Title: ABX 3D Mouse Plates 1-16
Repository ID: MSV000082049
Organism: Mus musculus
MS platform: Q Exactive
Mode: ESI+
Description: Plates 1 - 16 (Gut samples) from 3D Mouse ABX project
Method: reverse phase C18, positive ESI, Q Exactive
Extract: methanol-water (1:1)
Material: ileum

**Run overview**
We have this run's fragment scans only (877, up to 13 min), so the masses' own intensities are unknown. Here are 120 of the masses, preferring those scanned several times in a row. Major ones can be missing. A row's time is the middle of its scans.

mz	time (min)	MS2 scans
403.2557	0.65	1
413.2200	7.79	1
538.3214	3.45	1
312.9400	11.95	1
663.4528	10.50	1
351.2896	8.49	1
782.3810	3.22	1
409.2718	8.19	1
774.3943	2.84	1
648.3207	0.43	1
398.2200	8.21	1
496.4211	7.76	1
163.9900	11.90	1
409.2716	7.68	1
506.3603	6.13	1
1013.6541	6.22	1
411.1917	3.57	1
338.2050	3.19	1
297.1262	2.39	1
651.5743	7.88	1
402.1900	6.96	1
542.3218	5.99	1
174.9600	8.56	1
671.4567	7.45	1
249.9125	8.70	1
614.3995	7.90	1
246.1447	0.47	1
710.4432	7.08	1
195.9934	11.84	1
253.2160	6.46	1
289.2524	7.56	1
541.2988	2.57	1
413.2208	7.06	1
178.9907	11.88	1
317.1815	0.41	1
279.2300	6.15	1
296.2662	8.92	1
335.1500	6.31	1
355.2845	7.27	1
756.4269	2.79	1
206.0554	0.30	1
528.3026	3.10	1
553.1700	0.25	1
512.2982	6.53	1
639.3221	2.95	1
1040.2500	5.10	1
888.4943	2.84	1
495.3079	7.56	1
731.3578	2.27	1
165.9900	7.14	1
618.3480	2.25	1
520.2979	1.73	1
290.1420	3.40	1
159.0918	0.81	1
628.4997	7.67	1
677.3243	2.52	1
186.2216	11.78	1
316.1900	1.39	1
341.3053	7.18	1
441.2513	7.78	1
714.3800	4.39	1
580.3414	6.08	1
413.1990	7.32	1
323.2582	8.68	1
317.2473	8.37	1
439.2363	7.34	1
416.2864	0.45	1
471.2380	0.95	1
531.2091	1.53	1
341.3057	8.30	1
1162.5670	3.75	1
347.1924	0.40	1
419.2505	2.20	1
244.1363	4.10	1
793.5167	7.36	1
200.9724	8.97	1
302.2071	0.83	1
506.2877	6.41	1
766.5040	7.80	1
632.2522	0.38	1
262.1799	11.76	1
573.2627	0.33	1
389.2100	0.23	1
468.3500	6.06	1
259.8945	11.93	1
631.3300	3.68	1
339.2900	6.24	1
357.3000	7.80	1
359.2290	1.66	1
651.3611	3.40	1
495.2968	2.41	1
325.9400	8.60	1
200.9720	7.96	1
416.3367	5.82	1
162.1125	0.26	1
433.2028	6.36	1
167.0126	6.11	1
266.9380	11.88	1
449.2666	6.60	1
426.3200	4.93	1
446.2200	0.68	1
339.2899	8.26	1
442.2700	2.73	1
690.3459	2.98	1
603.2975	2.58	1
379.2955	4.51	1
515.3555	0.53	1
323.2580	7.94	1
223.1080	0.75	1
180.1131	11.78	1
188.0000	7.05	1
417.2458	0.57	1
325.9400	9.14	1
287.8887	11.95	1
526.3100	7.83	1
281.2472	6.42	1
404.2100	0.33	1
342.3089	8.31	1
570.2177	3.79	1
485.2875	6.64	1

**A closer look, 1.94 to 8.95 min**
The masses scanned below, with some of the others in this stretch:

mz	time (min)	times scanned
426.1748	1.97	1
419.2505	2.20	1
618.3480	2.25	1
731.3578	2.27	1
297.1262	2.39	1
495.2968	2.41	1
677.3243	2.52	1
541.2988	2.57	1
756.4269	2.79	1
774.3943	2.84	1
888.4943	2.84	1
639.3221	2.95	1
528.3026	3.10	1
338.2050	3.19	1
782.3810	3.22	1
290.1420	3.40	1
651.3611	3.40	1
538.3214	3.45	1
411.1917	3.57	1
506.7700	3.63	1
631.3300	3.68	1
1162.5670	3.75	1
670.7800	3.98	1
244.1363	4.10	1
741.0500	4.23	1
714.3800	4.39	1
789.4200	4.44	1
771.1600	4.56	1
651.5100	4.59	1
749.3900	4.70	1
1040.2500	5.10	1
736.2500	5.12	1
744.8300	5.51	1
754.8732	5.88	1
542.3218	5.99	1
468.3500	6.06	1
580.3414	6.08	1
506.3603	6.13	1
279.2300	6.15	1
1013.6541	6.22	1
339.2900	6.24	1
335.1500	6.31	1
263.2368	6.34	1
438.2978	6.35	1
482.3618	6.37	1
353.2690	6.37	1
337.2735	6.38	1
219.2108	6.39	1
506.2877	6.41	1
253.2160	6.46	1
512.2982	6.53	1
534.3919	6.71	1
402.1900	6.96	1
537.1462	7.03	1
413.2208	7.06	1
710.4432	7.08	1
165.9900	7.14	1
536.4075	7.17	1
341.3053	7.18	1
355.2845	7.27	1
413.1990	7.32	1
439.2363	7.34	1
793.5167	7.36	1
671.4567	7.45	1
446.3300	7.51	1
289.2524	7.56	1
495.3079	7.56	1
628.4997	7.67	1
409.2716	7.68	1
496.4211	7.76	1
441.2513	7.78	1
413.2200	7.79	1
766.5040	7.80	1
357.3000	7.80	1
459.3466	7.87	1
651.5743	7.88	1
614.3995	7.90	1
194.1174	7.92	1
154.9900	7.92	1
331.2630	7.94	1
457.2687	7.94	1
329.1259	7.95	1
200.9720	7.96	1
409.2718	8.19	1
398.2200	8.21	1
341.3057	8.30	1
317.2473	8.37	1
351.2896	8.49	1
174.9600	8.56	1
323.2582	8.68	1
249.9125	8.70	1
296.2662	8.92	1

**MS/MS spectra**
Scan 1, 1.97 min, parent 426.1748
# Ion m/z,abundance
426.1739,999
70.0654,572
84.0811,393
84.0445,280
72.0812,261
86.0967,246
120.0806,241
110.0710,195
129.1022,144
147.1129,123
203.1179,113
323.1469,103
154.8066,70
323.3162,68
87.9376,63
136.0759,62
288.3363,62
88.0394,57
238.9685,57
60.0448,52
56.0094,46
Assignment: C19H25N5NaO5+; most likely C19H25N5O5 as [M+Na]+. No structure assigned. Estimated probability 0.87. Likely class: Polypeptides. This scan alone may not settle the call.
Peak formulas, by exact mass:
426.1739 = C19H25N5NaO5+ (precursor)
323.1469 = C16H20N4NaO2+
203.1179 = C12H15N2O+
147.1129 = C6H15N2O2+
136.0759 = C8H10NO+
129.1022 = C6H13N2O+
120.0806 = C8H10N+
110.0710 = C5H8N3+
88.0394 = C3H6NO2+
86.0967 = C5H12N+
84.0811 = C5H10N+
84.0445 = C4H6NO+
72.0812 = C4H10N+
70.0654 = C4H8N+
60.0448 = C2H6NO+
Ranked candidates for C19H25N5O5 [M+Na]+:
CC(N)C(=O)NC(C)C(=O)NC(Cc1c[nH]c2ccccc12)C(=O)NCC(=O)O (in silico) 0.17
not listed 0.83

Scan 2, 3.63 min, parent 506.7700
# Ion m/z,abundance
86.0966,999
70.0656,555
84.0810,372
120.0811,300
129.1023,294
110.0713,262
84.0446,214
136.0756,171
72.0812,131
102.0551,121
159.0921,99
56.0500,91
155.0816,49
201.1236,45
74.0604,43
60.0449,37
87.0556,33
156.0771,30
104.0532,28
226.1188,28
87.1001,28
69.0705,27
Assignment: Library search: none. Formula: undetermined. Low-mass fragments fit 159.0921 C10H11N2+, 136.0756 C8H10NO+, 129.1023 C6H13N2O+, 120.0811 C8H10N+, 110.0713 C5H8N3+, 102.0551 C4H8NO2+, 86.0966 C5H12N+, 84.0810 C5H10N+, 84.0446 C4H6NO+, 72.0812 C4H10N+, 70.0656 C4H8N+, 56.0500 C3H6N+. Commonly read as 136.0756 (tyrosine immonium), 120.0811 (phenylalanine immonium), 110.0713 (histidine immonium), though other structures fit.

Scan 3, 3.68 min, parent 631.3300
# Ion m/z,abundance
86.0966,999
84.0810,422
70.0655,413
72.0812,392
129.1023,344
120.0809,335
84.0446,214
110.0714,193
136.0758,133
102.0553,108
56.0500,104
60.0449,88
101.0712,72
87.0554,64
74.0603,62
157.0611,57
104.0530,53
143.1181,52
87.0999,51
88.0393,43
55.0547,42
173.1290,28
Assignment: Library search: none. Candidate ion formulas, none certain: C27H47N6O11+ 0.15. Low-mass fragments fit 157.0611 C6H9N2O3+, 143.1181 C7H15N2O+, 136.0758 C8H10NO+, 129.1023 C6H13N2O+, 120.0809 C8H10N+, 110.0714 C5H8N3+, 102.0553 C4H8NO2+, 101.0712 C4H9N2O+, 87.0554 C3H7N2O+, 86.0966 C5H12N+, 84.0810 C5H10N+, 84.0446 C4H6NO+, 74.0603 C3H8NO+, 72.0812 C4H10N+, 70.0655 C4H8N+, 60.0449 C2H6NO+, 56.0500 C3H6N+. Commonly read as 120.0809 (phenylalanine immonium), 110.0714 (histidine immonium), 86.0966 (leucine or isoleucine immonium), though other structures fit.

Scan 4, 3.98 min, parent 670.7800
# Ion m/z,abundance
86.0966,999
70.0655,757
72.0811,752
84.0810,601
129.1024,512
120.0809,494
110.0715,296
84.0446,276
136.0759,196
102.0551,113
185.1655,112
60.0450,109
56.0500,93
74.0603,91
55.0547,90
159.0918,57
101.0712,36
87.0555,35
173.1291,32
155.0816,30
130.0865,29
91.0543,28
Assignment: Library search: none. Formula: undetermined. Low-mass fragments fit 159.0918 C10H11N2+, 136.0759 C8H10NO+, 129.1024 C6H13N2O+, 120.0809 C8H10N+, 110.0715 C5H8N3+, 102.0551 C4H8NO2+, 86.0966 C5H12N+, 84.0810 C5H10N+, 84.0446 C4H6NO+, 74.0603 C3H8NO+, 72.0811 C4H10N+, 70.0655 C4H8N+, 60.0450 C2H6NO+, 56.0500 C3H6N+, 55.0547 C4H7+. Commonly read as 136.0759 (tyrosine immonium), 120.0809 (phenylalanine immonium), 110.0715 (histidine immonium), though other structures fit.

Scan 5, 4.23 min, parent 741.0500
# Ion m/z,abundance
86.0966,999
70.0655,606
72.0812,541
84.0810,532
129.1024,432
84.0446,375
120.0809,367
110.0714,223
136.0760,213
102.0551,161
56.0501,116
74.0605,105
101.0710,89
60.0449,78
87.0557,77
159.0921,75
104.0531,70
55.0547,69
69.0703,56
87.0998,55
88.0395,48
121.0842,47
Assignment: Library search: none. Formula: undetermined. Low-mass fragments fit 159.0921 C10H11N2+, 136.0760 C8H10NO+, 129.1024 C6H13N2O+, 120.0809 C8H10N+, 110.0714 C5H8N3+, 102.0551 C4H8NO2+, 101.0710 C4H9N2O+, 87.0557 C3H7N2O+, 86.0966 C5H12N+, 84.0810 C5H10N+, 84.0446 C4H6NO+, 74.0605 C3H8NO+, 72.0812 C4H10N+, 70.0655 C4H8N+, 69.0703 C5H9+, 60.0449 C2H6NO+, 56.0501 C3H6N+, 55.0547 C4H7+. Commonly read as 136.0760 (tyrosine immonium), 120.0809 (phenylalanine immonium), 110.0714 (histidine immonium), though other structures fit.

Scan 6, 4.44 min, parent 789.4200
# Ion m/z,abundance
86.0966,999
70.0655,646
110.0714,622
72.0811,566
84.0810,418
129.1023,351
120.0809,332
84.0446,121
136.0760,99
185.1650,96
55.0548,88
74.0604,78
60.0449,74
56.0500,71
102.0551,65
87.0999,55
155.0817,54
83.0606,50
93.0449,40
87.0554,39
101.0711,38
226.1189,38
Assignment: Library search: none. Formula: undetermined. Low-mass fragments fit 155.0817 C7H11N2O2+, 136.0760 C8H10NO+, 129.1023 C6H13N2O+, 120.0809 C8H10N+, 110.0714 C5H8N3+, 102.0551 C4H8NO2+, 86.0966 C5H12N+, 84.0810 C5H10N+, 84.0446 C4H6NO+, 83.0606 C4H7N2+, 74.0604 C3H8NO+, 72.0811 C4H10N+, 70.0655 C4H8N+, 60.0449 C2H6NO+, 56.0500 C3H6N+, 55.0548 C4H7+. Commonly read as 120.0809 (phenylalanine immonium), 110.0714 (histidine immonium), 86.0966 (leucine or isoleucine immonium), though other structures fit.

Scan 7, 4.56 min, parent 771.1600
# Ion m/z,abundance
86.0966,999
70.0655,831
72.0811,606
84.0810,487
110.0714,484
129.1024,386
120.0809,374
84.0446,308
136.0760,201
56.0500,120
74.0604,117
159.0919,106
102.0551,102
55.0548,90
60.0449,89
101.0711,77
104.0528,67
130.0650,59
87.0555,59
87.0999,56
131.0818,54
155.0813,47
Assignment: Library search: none. Formula: undetermined. Low-mass fragments fit 159.0919 C10H11N2+, 136.0760 C8H10NO+, 131.0818 C5H11N2O2+, 130.0650 C9H8N+, 129.1024 C6H13N2O+, 120.0809 C8H10N+, 110.0714 C5H8N3+, 102.0551 C4H8NO2+, 101.0711 C4H9N2O+, 87.0555 C3H7N2O+, 86.0966 C5H12N+, 84.0810 C5H10N+, 84.0446 C4H6NO+, 74.0604 C3H8NO+, 72.0811 C4H10N+, 70.0655 C4H8N+, 60.0449 C2H6NO+, 56.0500 C3H6N+, 55.0548 C4H7+. Commonly read as 136.0760 (tyrosine immonium), 120.0809 (phenylalanine immonium), 110.0714 (histidine immonium), though other structures fit.

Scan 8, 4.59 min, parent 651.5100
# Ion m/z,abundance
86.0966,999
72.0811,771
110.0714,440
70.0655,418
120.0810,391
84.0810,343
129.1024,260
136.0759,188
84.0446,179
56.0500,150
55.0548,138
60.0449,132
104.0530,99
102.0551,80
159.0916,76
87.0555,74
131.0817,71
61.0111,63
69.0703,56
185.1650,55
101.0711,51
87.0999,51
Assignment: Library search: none. Formula: undetermined. Low-mass fragments fit 159.0916 C10H11N2+, 136.0759 C8H10NO+, 131.0817 C5H11N2O2+, 129.1024 C6H13N2O+, 120.0810 C8H10N+, 110.0714 C5H8N3+, 102.0551 C4H8NO2+, 101.0711 C4H9N2O+, 87.0555 C3H7N2O+, 86.0966 C5H12N+, 84.0810 C5H10N+, 84.0446 C4H6NO+, 72.0811 C4H10N+, 70.0655 C4H8N+, 69.0703 C5H9+, 60.0449 C2H6NO+, 56.0500 C3H6N+, 55.0548 C4H7+. Commonly read as 136.0759 (tyrosine immonium), 120.0810 (phenylalanine immonium), 110.0714 (histidine immonium), though other structures fit.

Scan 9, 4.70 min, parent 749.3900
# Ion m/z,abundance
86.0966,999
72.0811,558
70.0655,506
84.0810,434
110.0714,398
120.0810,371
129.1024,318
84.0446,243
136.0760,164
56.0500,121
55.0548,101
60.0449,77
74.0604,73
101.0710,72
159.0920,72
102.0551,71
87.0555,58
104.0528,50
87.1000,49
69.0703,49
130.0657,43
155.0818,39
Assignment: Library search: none. Formula: undetermined. Low-mass fragments fit 159.0920 C10H11N2+, 136.0760 C8H10NO+, 129.1024 C6H13N2O+, 120.0810 C8H10N+, 110.0714 C5H8N3+, 102.0551 C4H8NO2+, 101.0710 C4H9N2O+, 87.0555 C3H7N2O+, 86.0966 C5H12N+, 84.0810 C5H10N+, 84.0446 C4H6NO+, 74.0604 C3H8NO+, 72.0811 C4H10N+, 70.0655 C4H8N+, 60.0449 C2H6NO+, 56.0500 C3H6N+, 55.0548 C4H7+. Commonly read as 136.0760 (tyrosine immonium), 120.0810 (phenylalanine immonium), 110.0714 (histidine immonium), though other structures fit.

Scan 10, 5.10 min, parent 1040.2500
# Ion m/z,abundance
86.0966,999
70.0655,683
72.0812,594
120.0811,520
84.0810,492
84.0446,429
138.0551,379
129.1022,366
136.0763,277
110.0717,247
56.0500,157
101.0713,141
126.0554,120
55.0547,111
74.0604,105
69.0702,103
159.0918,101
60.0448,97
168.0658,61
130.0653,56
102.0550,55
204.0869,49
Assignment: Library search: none. Formula: undetermined. Low-mass fragments fit 168.0658 C8H10NO3+, 159.0918 C10H11N2+, 138.0551 C7H8NO2+, 136.0763 C8H10NO+, 130.0653 C9H8N+, 129.1022 C6H13N2O+, 126.0554 C6H8NO2+, 120.0811 C8H10N+, 102.0550 C4H8NO2+, 101.0713 C4H9N2O+, 86.0966 C5H12N+, 84.0810 C5H10N+, 84.0446 C4H6NO+, 74.0604 C3H8NO+, 72.0812 C4H10N+, 70.0655 C4H8N+, 69.0702 C5H9+, 60.0448 C2H6NO+, 56.0500 C3H6N+, 55.0547 C4H7+. Commonly read as 136.0763 (tyrosine immonium), 120.0811 (phenylalanine immonium), 86.0966 (leucine or isoleucine immonium), though other structures fit.

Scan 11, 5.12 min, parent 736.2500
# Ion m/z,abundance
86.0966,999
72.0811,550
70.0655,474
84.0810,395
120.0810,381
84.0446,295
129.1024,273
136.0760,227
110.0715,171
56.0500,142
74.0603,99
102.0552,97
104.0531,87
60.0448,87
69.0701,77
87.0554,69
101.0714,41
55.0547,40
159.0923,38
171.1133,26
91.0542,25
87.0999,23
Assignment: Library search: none. Candidate ion formulas, none certain: C38H39N3NaO11+ 0.29. Low-mass fragments fit 136.0760 C8H10NO+, 129.1024 C6H13N2O+, 120.0810 C8H10N+, 110.0715 C5H8N3+, 102.0552 C4H8NO2+, 87.0554 C3H7N2O+, 86.0966 C5H12N+, 84.0810 C5H10N+, 84.0446 C4H6NO+, 74.0603 C3H8NO+, 72.0811 C4H10N+, 70.0655 C4H8N+, 69.0701 C5H9+, 60.0448 C2H6NO+, 56.0500 C3H6N+. Commonly read as 136.0760 (tyrosine immonium), 120.0810 (phenylalanine immonium), 110.0715 (histidine immonium), though other structures fit.

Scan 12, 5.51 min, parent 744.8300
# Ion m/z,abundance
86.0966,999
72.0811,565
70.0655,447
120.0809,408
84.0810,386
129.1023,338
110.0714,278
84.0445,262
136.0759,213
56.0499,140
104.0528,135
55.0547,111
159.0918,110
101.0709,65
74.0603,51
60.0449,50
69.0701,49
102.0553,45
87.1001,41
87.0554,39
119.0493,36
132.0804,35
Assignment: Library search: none. Candidate ion formulas, none certain: C52H106N+ 0.32. Low-mass fragments fit 159.0918 C10H11N2+, 136.0759 C8H10NO+, 129.1023 C6H13N2O+, 120.0809 C8H10N+, 110.0714 C5H8N3+, 101.0709 C4H9N2O+, 86.0966 C5H12N+, 84.0810 C5H10N+, 84.0445 C4H6NO+, 74.0603 C3H8NO+, 72.0811 C4H10N+, 70.0655 C4H8N+, 56.0499 C3H6N+, 55.0547 C4H7+. Commonly read as 136.0759 (tyrosine immonium), 120.0809 (phenylalanine immonium), 110.0714 (histidine immonium), though other structures fit.

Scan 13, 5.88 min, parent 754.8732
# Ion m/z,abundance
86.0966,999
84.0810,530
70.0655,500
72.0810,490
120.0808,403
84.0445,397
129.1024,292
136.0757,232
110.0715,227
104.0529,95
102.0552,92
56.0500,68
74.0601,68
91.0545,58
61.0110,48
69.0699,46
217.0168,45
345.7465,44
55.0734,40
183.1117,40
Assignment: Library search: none. Formula: undetermined. Low-mass fragments fit 136.0757 C8H10NO+, 129.1024 C6H13N2O+, 120.0808 C8H10N+, 110.0715 C5H8N3+, 102.0552 C4H8NO2+, 91.0545 C7H7+, 86.0966 C5H12N+, 84.0810 C5H10N+, 84.0445 C4H6NO+, 74.0601 C3H8NO+, 72.0810 C4H10N+, 70.0655 C4H8N+, 56.0500 C3H6N+. Commonly read as 136.0757 (tyrosine immonium), 120.0808 (phenylalanine immonium), 110.0715 (histidine immonium), though other structures fit.

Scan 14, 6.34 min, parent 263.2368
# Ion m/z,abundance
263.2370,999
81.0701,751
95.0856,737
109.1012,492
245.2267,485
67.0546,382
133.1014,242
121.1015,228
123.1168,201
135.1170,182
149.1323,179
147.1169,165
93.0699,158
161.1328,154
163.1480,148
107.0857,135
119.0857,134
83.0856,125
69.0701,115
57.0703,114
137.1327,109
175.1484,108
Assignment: Ion formula C18H31O+; adduct and structure open. Estimated probability 1.00. Likely class: Fatty Acyls.
Peak formulas, by exact mass:
263.2370 = C18H31O+ (precursor)
245.2267 = C18H29+ (loss of H2O)
175.1484 = C13H19+ (loss of C5H12O)
163.1480 = C12H19+
161.1328 = C12H17+
149.1323 = C11H17+
147.1169 = C11H15+
137.1327 = C10H17+
135.1170 = C10H15+
133.1014 = C10H13+
123.1168 = C9H15+
121.1015 = C9H13+
119.0857 = C9H11+
109.1012 = C8H13+
107.0857 = C8H11+
95.0856 = C7H11+
93.0699 = C7H9+
83.0856 = C6H11+
81.0701 = C6H9+
69.0701 = C5H9+
67.0546 = C5H7+
57.0703 = C4H9+

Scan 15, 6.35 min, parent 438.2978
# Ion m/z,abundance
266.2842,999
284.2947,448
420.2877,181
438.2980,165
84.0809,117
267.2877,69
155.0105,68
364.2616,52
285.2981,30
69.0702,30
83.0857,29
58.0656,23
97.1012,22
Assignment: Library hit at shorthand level: LPE O-16:1 | C21H44NO6P | [M+H]+. The chain is known only by its carbons and double bonds. Class: ether lysophosphatidylethanolamine.
Peak formulas, by exact mass:
438.2980 = C21H45NO6P+ (precursor)
420.2877 = C21H43NO5P+ (loss of H2O)
364.2616 = C18H39NO4P+ (loss of C3H6O2)
284.2947 = C18H38NO+
266.2842 = C18H36N+
155.0105 = C3H8O5P+
97.1012 = C7H13+
84.0809 = C5H10N+
83.0857 = C6H11+

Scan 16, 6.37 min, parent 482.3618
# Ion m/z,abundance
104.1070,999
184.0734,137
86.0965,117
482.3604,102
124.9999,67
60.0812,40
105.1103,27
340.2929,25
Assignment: C24H52NO6P, seen as [M+H]+: LPC O-16:0. Branching and the place of the chain on the backbone are not determined. Belongs to ether lysophosphatidylcholine.
Peak formulas, by exact mass:
482.3604 = C24H53NO6P+ (precursor)
184.0734 = C5H15NO4P+
124.9999 = C2H6O4P+
104.1070 = C5H14NO+
86.0965 = C5H12N+
60.0812 = C3H10N+

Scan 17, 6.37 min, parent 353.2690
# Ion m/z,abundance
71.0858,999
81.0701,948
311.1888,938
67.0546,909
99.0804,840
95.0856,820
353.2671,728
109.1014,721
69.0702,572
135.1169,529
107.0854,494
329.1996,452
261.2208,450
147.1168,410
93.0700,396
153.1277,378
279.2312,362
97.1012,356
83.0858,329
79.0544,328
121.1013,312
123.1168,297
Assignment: Ion formula C21H37O4+; adduct and structure open. Estimated probability 1.00.
Peak formulas, by exact mass:
353.2671 = C21H37O4+ (precursor)
279.2312 = C18H31O2+ (loss of C3H6O2)
261.2208 = C18H29O+ (loss of C3H8O3)
153.1277 = C10H17O+
147.1168 = C11H15+
135.1169 = C10H15+
123.1168 = C9H15+
121.1013 = C9H13+
109.1014 = C8H13+
107.0854 = C8H11+
99.0804 = C6H11O+
97.1012 = C7H13+
95.0856 = C7H11+
93.0700 = C7H9+
83.0858 = C6H11+
81.0701 = C6H9+
79.0544 = C6H7+
71.0858 = C5H11+
69.0702 = C5H9+
67.0546 = C5H7+

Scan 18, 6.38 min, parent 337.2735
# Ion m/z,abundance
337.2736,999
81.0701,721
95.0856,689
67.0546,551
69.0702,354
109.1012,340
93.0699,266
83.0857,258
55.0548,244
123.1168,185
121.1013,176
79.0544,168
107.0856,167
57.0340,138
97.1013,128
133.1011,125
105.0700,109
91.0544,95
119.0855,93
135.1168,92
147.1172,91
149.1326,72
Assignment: Ion formula C21H37O3+; adduct and structure open. Estimated probability 1.00.
Peak formulas, by exact mass:
337.2736 = C21H37O3+ (precursor)
149.1326 = C11H17+
147.1172 = C11H15+
135.1168 = C10H15+
133.1011 = C10H13+
123.1168 = C9H15+
121.1013 = C9H13+
119.0855 = C9H11+
109.1012 = C8H13+
107.0856 = C8H11+
105.0700 = C8H9+
97.1013 = C7H13+
95.0856 = C7H11+
93.0699 = C7H9+
91.0544 = C7H7+
83.0857 = C6H11+
81.0701 = C6H9+
79.0544 = C6H7+
69.0702 = C5H9+
67.0546 = C5H7+
57.0340 = C3H5O+
55.0548 = C4H7+

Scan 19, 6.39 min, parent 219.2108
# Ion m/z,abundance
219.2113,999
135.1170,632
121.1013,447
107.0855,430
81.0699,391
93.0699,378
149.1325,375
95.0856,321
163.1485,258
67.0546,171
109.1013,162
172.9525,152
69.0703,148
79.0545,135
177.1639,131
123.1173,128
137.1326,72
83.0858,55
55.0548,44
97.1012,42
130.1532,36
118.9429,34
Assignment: Ion formula C16H27+; adduct and structure open. Estimated probability 1.00.
Peak formulas, by exact mass:
219.2113 = C16H27+ (precursor)
177.1639 = C13H21+ (loss of C3H6)
163.1485 = C12H19+ (loss of C4H8)
149.1325 = C11H17+ (loss of C5H10)
137.1326 = C10H17+ (loss of C6H10)
135.1170 = C10H15+ (loss of C6H12)
123.1173 = C9H15+ (loss of C7H12)
121.1013 = C9H13+ (loss of C7H14)
109.1013 = C8H13+
107.0855 = C8H11+
97.1012 = C7H13+
95.0856 = C7H11+
93.0699 = C7H9+
83.0858 = C6H11+
81.0699 = C6H9+
79.0545 = C6H7+
69.0703 = C5H9+
67.0546 = C5H7+
55.0548 = C4H7+

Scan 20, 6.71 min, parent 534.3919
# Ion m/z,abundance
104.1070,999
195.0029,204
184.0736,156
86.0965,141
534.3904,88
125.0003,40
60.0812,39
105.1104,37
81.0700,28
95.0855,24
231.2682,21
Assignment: Likely the lipid LPC O-20:2 (C28H56NO6P, [M+H]+). Estimated probability 0.83.
Peak formulas, by exact mass:
534.3904 = C28H57NO6P+ (precursor)
184.0736 = C5H15NO4P+
104.1070 = C5H14NO+
86.0965 = C5H12N+

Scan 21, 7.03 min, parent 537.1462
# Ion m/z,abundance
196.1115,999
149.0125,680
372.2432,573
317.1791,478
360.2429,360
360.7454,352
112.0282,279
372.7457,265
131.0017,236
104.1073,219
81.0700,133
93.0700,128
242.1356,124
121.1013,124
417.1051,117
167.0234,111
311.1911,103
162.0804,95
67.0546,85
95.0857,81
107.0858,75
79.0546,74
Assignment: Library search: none. Formula: undetermined. Low-mass fragments fit 121.1013 C9H13+, 107.0858 C8H11+, 104.1073 C5H14NO+, 95.0857 C7H11+, 93.0700 C7H9+, 81.0700 C6H9+, 79.0546 C6H7+, 67.0546 C5H7+. Commonly read as 104.1073 (choline), though other structures fit.

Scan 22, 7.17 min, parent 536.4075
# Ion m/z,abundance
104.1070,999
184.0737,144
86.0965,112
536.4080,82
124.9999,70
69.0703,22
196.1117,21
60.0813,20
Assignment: Likely the lipid LPC O-20:1 (C28H58NO6P, [M+H]+). Estimated probability 0.86.
Peak formulas, by exact mass:
536.4080 = C28H59NO6P+ (precursor)
184.0737 = C5H15NO4P+
124.9999 = C2H6O4P+
104.1070 = C5H14NO+
86.0965 = C5H12N+

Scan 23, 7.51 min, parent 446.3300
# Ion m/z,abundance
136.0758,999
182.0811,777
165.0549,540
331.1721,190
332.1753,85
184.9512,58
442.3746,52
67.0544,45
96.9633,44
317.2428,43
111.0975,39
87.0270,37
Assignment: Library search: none. Candidate ion formulas, none certain: C24H48NO4S+ 0.80. The first would be C24H47NO4S as [M+H]+. Under C24H48NO4S+: fragments: 182.0811 C9H12NO3+, 165.0549 C9H9O3+, 136.0758 C8H10NO+, 67.0544 C5H7+.

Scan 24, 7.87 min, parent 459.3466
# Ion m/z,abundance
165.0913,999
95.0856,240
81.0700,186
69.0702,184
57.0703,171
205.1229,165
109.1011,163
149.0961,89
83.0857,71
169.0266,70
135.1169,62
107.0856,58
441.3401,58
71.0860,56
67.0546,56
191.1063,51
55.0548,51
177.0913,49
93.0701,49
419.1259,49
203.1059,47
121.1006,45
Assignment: C29H47O4+; most likely C29H46O4 as [M+H]+. No structure assigned. Estimated probability 0.82. Likely class: Prenol lipids.
Peak formulas, by exact mass:
205.1229 = C13H17O2+
203.1059 = C13H15O2+
191.1063 = C12H15O2+
177.0913 = C11H13O2+
165.0913 = C10H13O2+
149.0961 = C10H13O+
135.1169 = C10H15+
121.1006 = C9H13+
109.1011 = C8H13+
107.0856 = C8H11+
95.0856 = C7H11+
93.0701 = C7H9+
83.0857 = C6H11+
81.0700 = C6H9+
71.0860 = C5H11+
69.0702 = C5H9+
67.0546 = C5H7+
57.0703 = C4H9+
55.0548 = C4H7+
Ranked candidates for C29H46O4 [M+H]+:
CC(=CCCC(C)CCCC(C)CCCC1(C)CCc2c(C)c(O)c(C)c(C)c2O1)C(=O)O (in silico) 0.09
Cc1c(C)c2c(c(C=O)c1O)CCC(C)(C(=O)CCC(C)CCCC(C)CCCC(C)C)O2 0.07
Cc1c(C)c2c(c(C)c1OCCCCC(=O)O)CCC(C)(C=CCC(C)CCCC(C)C)O2 0.04
not listed 0.80

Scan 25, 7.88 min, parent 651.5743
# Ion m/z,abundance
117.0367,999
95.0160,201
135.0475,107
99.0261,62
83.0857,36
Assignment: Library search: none. Candidate ion formulas, none certain: C41H79O3S+ 0.38.

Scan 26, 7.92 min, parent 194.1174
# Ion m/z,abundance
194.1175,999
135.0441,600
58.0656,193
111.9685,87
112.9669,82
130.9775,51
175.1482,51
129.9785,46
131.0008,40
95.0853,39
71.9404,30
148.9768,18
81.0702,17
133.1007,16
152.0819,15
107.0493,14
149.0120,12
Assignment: C11H16NO2+; most likely C11H16NO2 as [M]+. No structure assigned. Estimated probability 0.71.
Peak formulas, by exact mass:
194.1175 = C11H16NO2+ (precursor)
135.0441 = C8H7O2+ (loss of C3H9N)
95.0853 = C7H11+ (loss of C4H5NO2)
58.0656 = C3H8N+
Ranked candidates for C11H16NO2 [M]+:
(4-carboxyphenyl)methyl-trimethylazanium, C[N+](C)(C)Cc1ccc(C(=O)O)cc1 0.49
not listed 0.51

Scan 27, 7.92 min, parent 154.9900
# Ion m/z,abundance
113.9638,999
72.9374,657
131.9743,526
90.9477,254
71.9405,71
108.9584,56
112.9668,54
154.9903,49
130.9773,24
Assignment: Likely inorganic or metal-containing ion. Estimated probability 0.80.

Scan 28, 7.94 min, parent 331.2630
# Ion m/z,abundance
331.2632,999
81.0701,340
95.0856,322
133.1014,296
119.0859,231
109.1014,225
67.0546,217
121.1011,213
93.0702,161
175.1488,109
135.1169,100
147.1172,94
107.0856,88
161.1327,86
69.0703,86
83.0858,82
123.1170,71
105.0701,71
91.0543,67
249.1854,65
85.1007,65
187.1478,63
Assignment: A weak lead: FA 22:4;O, C22H36O3, [M+H-H2O]+. Estimated probability 0.80.
Peak formulas, by exact mass:
331.2632 = C22H35O2+ (precursor)
249.1854 = C16H25O2+ (loss of C6H10)
187.1478 = C14H19+
175.1488 = C13H19+
161.1327 = C12H17+
147.1172 = C11H15+
135.1169 = C10H15+
133.1014 = C10H13+
123.1170 = C9H15+
121.1011 = C9H13+
119.0859 = C9H11+
109.1014 = C8H13+
107.0856 = C8H11+
105.0701 = C8H9+
95.0856 = C7H11+
93.0702 = C7H9+
91.0543 = C7H7+
85.1007 = C6H13+
83.0858 = C6H11+
81.0701 = C6H9+
69.0703 = C5H9+
67.0546 = C5H7+

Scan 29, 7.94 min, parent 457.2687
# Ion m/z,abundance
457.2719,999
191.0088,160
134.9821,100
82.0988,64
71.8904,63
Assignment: Ion formula probably C22H43NaO6P+. Estimated probability 0.62.
Peak formulas, by exact mass:
457.2719 = C22H43NaO6P+ (precursor)
191.0088 = C4H9NaO5P+
134.9821 = CH5NaO4P+
Ranked candidates for C22H43O6P [M+Na]+:
(4-octadecanoyloxy-3-oxobutyl)phosphonic acid, CCCCCCCCCCCCCCCCCC(=O)OCC(=O)CCP(=O)(O)O 0.17
not listed 0.83

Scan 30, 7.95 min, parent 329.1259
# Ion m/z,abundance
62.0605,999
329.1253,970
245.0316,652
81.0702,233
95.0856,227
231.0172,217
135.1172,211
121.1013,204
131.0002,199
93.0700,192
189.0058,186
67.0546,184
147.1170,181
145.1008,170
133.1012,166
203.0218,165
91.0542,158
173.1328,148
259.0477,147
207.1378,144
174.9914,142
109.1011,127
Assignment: Ion formula probably C15H22ClN2O4+. Estimated probability 0.66.
Peak formulas, by exact mass:
329.1253 = C15H22ClN2O4+ (precursor)
259.0477 = C10H12ClN2O4+ (loss of C5H10)
245.0316 = C9H10ClN2O4+ (loss of C6H12)
231.0172 = C8H8ClN2O4+ (loss of C7H14)
207.1378 = C13H19O2+
203.0218 = C7H8ClN2O3+
189.0058 = C6H6ClN2O3+
174.9914 = C5H4ClN2O3+
173.1328 = C13H17+
147.1170 = C11H15+
145.1008 = C11H13+
135.1172 = C10H15+
133.1012 = C10H13+
131.0002 = C4H4ClN2O+
121.1013 = C9H13+
109.1011 = C8H13+
95.0856 = C7H11+
93.0700 = C7H9+
91.0542 = C7H7+
81.0702 = C6H9+
67.0546 = C5H7+
62.0605 = C2H8NO+

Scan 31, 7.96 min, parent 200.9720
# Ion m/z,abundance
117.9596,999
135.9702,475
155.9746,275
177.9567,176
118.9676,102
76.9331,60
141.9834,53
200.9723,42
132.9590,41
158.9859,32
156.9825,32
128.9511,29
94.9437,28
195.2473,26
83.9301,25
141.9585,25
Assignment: Likely inorganic or metal-containing ion. Estimated probability 0.80.

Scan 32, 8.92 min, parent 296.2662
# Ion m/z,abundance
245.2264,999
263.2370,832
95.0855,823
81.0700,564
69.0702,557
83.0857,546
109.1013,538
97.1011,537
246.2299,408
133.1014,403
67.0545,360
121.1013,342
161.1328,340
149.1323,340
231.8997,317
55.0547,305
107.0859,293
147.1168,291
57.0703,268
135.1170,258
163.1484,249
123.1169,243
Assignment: Ion formula probably C19H35O2+. The selected precursor is its M+1 isotope peak. Estimated probability 0.55.

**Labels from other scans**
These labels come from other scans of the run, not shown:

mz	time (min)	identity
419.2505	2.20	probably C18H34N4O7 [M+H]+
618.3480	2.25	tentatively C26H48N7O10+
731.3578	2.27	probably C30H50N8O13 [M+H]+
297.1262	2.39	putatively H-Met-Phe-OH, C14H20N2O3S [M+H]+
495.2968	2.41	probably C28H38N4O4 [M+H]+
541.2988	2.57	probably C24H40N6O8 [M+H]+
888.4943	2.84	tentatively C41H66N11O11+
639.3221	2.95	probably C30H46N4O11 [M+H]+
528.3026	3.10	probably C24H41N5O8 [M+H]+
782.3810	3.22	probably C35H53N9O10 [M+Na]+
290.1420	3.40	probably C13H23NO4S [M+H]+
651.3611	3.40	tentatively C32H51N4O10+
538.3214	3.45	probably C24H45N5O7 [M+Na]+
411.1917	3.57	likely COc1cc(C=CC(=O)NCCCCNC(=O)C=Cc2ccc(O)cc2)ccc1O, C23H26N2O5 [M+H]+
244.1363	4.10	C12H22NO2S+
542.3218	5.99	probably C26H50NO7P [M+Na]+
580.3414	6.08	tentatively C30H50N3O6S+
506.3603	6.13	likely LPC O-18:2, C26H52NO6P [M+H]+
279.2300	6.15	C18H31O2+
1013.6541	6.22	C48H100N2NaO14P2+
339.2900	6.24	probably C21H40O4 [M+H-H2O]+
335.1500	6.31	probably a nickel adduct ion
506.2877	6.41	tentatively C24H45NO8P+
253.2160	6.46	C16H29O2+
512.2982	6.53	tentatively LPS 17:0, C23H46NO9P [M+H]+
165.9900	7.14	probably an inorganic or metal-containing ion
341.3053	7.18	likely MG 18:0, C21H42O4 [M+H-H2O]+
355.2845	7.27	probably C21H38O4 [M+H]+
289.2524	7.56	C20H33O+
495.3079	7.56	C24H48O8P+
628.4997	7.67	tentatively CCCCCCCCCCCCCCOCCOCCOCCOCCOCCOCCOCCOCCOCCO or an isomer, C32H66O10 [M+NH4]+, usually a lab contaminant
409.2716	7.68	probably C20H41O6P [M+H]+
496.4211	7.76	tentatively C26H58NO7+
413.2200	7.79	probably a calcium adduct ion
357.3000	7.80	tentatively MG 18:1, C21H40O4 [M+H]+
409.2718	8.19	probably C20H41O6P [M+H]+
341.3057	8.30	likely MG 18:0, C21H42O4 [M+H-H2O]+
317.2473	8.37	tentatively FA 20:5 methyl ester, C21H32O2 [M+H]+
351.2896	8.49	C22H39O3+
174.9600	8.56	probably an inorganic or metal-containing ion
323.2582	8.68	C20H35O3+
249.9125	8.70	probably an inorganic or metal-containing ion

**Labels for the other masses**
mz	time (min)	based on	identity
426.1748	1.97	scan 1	probably C19H25N5O5 [M+Na]+
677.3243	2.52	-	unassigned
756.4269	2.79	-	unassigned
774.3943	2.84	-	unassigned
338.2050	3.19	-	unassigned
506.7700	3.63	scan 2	unassigned
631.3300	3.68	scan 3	unassigned
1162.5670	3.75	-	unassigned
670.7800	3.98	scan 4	unassigned
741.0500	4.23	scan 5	unassigned
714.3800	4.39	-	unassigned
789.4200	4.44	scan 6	unassigned
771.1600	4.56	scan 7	unassigned
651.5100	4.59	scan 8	unassigned
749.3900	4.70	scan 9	unassigned
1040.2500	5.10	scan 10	unassigned
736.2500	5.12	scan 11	unassigned
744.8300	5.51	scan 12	unassigned
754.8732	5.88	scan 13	unassigned
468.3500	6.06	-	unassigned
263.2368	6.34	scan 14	C18H31O+
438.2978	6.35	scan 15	putatively LPE O-16:1, C21H44NO6P [M+H]+
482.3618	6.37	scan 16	putatively LPC O-16:0, C24H52NO6P [M+H]+
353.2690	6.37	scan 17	C21H37O4+
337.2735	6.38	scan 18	C21H37O3+
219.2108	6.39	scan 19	C16H27+
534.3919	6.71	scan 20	likely LPC O-20:2, C28H56NO6P [M+H]+
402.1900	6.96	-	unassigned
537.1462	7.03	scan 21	unassigned
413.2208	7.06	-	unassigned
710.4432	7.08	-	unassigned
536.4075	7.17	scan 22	likely LPC O-20:1, C28H58NO6P [M+H]+
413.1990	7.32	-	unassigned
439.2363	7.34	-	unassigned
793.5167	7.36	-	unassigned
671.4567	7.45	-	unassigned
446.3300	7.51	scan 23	unassigned
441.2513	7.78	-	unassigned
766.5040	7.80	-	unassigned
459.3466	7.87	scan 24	probably C29H46O4 [M+H]+
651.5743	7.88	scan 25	unassigned
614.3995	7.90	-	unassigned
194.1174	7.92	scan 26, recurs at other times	probably C11H16NO2 [M]+ (perhaps background, or a peak's tail)
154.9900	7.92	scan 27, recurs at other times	probably an inorganic or metal-containing ion (perhaps background, or a peak's tail)
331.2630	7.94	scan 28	tentatively FA 22:4;O, C22H36O3 [M+H-H2O]+
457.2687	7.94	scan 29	tentatively C22H43NaO6P+
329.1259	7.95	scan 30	tentatively C15H22ClN2O4+
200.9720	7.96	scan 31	probably an inorganic or metal-containing ion
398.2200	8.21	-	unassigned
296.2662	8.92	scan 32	perhaps an isotope peak of C19H35O2+